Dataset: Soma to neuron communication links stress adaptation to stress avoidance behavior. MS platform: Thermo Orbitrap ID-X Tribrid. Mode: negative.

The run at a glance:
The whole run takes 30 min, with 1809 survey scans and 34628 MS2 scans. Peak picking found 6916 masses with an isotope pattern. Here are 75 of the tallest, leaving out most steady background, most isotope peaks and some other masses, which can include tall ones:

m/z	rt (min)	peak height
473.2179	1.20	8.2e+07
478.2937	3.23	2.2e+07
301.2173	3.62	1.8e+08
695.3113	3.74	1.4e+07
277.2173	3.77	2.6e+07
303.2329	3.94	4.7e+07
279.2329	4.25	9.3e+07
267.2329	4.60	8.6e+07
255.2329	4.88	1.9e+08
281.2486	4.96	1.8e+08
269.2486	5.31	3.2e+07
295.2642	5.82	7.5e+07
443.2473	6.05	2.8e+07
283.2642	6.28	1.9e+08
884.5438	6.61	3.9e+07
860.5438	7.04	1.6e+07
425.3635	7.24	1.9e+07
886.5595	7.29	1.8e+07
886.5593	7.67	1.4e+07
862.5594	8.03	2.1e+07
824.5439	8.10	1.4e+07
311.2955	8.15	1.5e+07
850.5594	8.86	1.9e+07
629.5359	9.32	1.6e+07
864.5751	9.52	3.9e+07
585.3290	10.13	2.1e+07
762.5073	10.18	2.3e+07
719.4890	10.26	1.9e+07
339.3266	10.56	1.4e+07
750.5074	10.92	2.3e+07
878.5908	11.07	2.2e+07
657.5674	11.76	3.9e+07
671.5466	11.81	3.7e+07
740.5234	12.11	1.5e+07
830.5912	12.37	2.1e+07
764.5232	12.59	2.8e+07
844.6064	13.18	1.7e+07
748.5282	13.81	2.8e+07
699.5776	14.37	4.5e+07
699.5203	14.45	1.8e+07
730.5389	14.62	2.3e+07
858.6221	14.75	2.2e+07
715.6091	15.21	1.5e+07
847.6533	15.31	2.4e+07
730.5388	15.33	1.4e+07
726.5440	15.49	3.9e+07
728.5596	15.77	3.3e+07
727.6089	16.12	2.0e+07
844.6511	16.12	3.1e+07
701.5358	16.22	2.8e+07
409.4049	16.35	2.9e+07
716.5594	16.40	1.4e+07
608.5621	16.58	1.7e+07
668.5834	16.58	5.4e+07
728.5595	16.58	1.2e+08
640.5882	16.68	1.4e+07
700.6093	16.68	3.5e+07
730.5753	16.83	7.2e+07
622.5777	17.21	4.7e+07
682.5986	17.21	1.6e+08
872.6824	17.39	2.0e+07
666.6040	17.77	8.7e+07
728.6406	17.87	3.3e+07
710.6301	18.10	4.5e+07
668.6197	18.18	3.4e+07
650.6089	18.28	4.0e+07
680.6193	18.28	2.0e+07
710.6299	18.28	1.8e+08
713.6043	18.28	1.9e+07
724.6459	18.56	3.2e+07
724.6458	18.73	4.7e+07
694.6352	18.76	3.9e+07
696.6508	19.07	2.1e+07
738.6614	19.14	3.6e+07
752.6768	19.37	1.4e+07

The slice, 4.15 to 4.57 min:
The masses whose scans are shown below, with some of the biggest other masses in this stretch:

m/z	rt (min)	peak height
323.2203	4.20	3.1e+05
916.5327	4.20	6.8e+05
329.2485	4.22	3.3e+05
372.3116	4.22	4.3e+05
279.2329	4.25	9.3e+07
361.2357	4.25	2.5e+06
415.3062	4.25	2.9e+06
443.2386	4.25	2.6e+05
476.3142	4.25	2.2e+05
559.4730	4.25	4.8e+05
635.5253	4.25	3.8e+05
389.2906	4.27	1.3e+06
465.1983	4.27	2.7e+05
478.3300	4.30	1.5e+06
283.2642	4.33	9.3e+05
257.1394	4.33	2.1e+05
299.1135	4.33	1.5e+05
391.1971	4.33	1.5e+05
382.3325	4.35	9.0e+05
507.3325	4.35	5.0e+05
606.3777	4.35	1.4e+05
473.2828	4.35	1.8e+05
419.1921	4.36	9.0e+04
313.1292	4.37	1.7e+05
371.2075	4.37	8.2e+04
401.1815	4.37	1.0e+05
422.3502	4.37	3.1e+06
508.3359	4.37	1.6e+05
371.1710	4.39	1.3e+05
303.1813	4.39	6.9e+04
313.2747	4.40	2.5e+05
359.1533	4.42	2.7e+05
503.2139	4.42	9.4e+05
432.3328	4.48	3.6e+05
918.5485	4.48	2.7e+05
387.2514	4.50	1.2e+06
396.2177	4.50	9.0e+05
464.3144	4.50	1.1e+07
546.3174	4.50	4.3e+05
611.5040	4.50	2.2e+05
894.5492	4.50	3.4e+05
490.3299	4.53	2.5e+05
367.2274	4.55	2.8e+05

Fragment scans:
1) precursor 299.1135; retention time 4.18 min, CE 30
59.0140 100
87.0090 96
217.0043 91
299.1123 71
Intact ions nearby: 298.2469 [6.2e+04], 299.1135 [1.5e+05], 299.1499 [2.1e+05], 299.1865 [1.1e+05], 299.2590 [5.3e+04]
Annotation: Tentative composition C14H19O7-. (p = 0.90) The spectrum may be mixed.
Peak assignments: 59.0140: C2H3O2-; 87.0090: C3H3O3-; 299.1123: C14H19O7- precursor

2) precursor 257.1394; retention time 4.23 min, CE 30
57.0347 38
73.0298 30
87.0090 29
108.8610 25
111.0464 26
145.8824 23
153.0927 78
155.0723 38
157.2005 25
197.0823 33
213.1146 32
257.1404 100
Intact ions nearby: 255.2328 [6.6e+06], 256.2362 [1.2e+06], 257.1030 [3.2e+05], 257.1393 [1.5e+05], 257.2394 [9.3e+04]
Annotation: Ion formula C13H21O5-; adduct and structure open. This scan alone may not settle the call. (p = 0.95) The spectrum may be mixed.
Peak assignments: 57.0347: C3H5O-; 73.0298: C3H5O2-; 87.0090: C3H3O3-; 153.0927: C9H13O2-; 155.0723: C8H11O3-; 197.0823: C10H13O4- (C3H8O lost); 257.1404: C13H21O5- precursor

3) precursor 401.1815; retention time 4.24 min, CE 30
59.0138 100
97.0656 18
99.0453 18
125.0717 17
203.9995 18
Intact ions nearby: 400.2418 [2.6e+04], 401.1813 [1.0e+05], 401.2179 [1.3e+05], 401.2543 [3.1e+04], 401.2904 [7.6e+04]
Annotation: Tentative composition C19H29O9-. (p = 0.62) The spectrum may be mixed.
Peak assignments: 59.0138: C2H3O2-; 97.0656: C6H9O-; 99.0453: C5H7O2-

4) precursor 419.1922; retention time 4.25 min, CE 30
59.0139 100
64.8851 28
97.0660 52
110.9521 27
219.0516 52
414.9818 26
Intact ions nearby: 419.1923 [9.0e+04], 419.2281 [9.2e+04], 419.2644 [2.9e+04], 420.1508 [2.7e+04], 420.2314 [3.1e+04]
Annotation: Tentative composition C19H31O10-. This scan alone may not settle the call. (p = 0.82) The spectrum may be mixed.
Peak assignments: 59.0139: C2H3O2-; 97.0660: C6H9O-; 219.0516: C8H11O7-

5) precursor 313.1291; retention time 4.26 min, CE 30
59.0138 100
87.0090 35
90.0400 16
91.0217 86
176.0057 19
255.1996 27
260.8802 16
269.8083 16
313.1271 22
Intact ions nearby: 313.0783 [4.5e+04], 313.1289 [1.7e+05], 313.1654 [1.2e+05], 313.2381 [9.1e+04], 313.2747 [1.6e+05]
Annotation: Tentative composition C15H21O7-. This scan alone may not settle the call. The spectrum may be mixed.

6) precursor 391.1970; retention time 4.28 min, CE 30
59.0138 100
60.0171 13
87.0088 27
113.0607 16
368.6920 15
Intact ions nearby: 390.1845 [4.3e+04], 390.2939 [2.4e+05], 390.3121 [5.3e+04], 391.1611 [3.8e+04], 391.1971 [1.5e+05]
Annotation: Tentative composition C18H31O9-. (p = 0.72).
Peak assignments: 59.0138: C2H3O2-; 87.0088: C3H3O3-; 113.0607: C6H9O2-

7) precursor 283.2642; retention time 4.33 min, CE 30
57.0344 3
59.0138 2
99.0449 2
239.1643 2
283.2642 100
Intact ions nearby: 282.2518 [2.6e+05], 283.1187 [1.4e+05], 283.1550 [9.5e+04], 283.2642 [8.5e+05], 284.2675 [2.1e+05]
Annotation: Ion C18H35O2-, likely [M-H]- of C18H36O2; structure open. (p = 0.73).
Peak assignments: 57.0344: C3H5O-; 59.0138: C2H3O2-; 99.0449: C5H7O2-; 283.2642: C18H35O2- precursor

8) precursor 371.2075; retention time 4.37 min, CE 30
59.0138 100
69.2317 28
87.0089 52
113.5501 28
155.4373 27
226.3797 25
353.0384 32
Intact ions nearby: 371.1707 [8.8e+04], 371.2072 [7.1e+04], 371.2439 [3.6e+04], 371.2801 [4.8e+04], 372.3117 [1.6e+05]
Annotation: Tentative composition C19H31O7-. (p = 0.89) The spectrum may be mixed.
Peak assignments: 59.0138: C2H3O2-; 87.0089: C3H3O3-

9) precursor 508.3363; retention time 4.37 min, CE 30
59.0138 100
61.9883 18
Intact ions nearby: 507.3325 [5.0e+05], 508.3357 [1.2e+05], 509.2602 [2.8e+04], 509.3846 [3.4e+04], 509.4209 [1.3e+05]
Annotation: Tentative composition C29H47O7-. The selected precursor is its M+1 isotope peak. (p = 0.73)

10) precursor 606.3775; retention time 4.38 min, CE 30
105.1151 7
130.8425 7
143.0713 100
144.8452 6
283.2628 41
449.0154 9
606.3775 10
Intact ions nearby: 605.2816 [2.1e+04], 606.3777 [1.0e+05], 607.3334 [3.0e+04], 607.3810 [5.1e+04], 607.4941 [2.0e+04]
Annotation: A weak lead: PE 25:1;O, C30H58NO9P, [M-H]-. This scan alone may not settle the call. (p = 0.60).
Peak assignments: 143.0713: C7H11O3-; 606.3775: C30H57NO9P- precursor

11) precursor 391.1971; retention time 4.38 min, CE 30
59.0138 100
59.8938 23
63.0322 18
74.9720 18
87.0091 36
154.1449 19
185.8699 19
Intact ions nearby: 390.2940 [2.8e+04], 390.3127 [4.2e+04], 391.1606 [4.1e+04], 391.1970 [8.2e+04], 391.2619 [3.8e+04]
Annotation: Tentative composition C18H31O9-. (p = 0.65) The spectrum may be mixed.
Peak assignments: 59.0138: C2H3O2-; 87.0091: C3H3O3-

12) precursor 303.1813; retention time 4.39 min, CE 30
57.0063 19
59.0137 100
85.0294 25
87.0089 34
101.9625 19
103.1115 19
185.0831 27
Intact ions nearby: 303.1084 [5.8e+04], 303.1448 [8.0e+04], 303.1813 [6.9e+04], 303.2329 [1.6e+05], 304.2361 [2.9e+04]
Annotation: Tentative composition C15H27O6-. (p = 0.62) The spectrum may be mixed.
Peak assignments: 59.0137: C2H3O2-; 85.0294: C4H5O2-; 87.0089: C3H3O3-

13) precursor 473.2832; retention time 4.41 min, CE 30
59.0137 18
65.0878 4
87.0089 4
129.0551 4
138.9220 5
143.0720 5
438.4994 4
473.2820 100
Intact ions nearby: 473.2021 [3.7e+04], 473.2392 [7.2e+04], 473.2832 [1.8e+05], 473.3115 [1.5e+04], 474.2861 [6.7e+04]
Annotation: No annotation.

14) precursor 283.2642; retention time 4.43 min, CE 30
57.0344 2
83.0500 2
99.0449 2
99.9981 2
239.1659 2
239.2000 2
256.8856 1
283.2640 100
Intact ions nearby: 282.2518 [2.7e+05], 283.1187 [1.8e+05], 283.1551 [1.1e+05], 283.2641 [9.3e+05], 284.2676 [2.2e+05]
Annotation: Tentative composition C18H35O2-. This scan alone may not settle the call.

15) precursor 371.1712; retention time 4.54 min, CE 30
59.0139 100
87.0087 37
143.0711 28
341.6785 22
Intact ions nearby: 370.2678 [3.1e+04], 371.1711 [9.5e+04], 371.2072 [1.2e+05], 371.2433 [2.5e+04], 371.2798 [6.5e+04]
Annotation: Tentative composition C18H27O8-. (p = 0.64) The spectrum may be mixed.
Peak assignments: 59.0139: C2H3O2-; 87.0087: C3H3O3-; 143.0711: C7H11O3-

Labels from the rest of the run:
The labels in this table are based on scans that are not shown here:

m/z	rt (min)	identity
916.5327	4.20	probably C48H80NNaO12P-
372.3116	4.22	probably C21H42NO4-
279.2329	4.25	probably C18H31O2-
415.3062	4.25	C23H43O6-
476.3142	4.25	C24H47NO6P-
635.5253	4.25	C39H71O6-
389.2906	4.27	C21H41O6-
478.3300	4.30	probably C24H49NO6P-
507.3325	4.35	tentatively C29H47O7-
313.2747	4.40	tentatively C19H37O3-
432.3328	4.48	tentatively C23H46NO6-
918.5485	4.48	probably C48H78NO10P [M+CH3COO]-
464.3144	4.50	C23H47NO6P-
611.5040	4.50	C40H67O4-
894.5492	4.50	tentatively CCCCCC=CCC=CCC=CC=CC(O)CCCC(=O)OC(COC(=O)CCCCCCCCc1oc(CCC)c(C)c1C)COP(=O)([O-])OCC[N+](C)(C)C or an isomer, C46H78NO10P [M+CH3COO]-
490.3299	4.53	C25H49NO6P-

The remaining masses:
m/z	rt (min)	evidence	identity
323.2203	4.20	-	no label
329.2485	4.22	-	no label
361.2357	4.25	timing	probably [M-H+CH3COONa]- of the molecule that gives 279.2329 (C18H32O2)
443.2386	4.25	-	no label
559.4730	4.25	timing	probably [2M-H]- of the molecule that gives 279.2329 (C18H32O2)
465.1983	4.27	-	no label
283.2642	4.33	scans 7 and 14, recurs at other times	probably C18H36O2 [M-H]- (perhaps background, or a peak's tail)
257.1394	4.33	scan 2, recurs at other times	probably C13H21O5- (the spectrum may be mixed) (perhaps background, or a peak's tail)
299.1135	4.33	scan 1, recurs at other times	tentatively C14H19O7- (the spectrum may be mixed) (perhaps background, or a peak's tail)
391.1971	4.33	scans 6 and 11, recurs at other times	tentatively C18H31O9- (perhaps background, or a peak's tail)
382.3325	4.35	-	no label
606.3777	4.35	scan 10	tentatively PE 25:1;O, C30H58NO9P [M-H]-
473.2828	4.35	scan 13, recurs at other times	no label (perhaps background, or a peak's tail)
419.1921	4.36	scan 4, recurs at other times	tentatively C19H31O10- (the spectrum may be mixed) (perhaps background, or a peak's tail)
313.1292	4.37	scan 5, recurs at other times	tentatively C15H21O7- (the spectrum may be mixed) (perhaps background, or a peak's tail)
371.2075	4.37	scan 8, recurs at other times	tentatively C19H31O7- (the spectrum may be mixed) (perhaps background, or a peak's tail)
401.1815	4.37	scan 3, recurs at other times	tentatively C19H29O9- (the spectrum may be mixed) (perhaps background, or a peak's tail)
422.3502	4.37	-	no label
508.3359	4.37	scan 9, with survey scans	probably an isotope peak of 507.3325
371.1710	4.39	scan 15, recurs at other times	tentatively C18H27O8- (the spectrum may be mixed) (perhaps background, or a peak's tail)
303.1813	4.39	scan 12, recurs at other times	tentatively C15H27O6- (the spectrum may be mixed) (perhaps background, or a peak's tail)
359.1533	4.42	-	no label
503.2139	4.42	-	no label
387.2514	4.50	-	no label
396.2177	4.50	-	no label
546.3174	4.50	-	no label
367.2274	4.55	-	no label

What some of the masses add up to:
- At 4.25 min, 3 masses probably come from one molecule, C18H32O2: 279.2329 [M-H]-, 361.2357 [M-H+CH3COONa]- and 559.4730 [2M-H]-.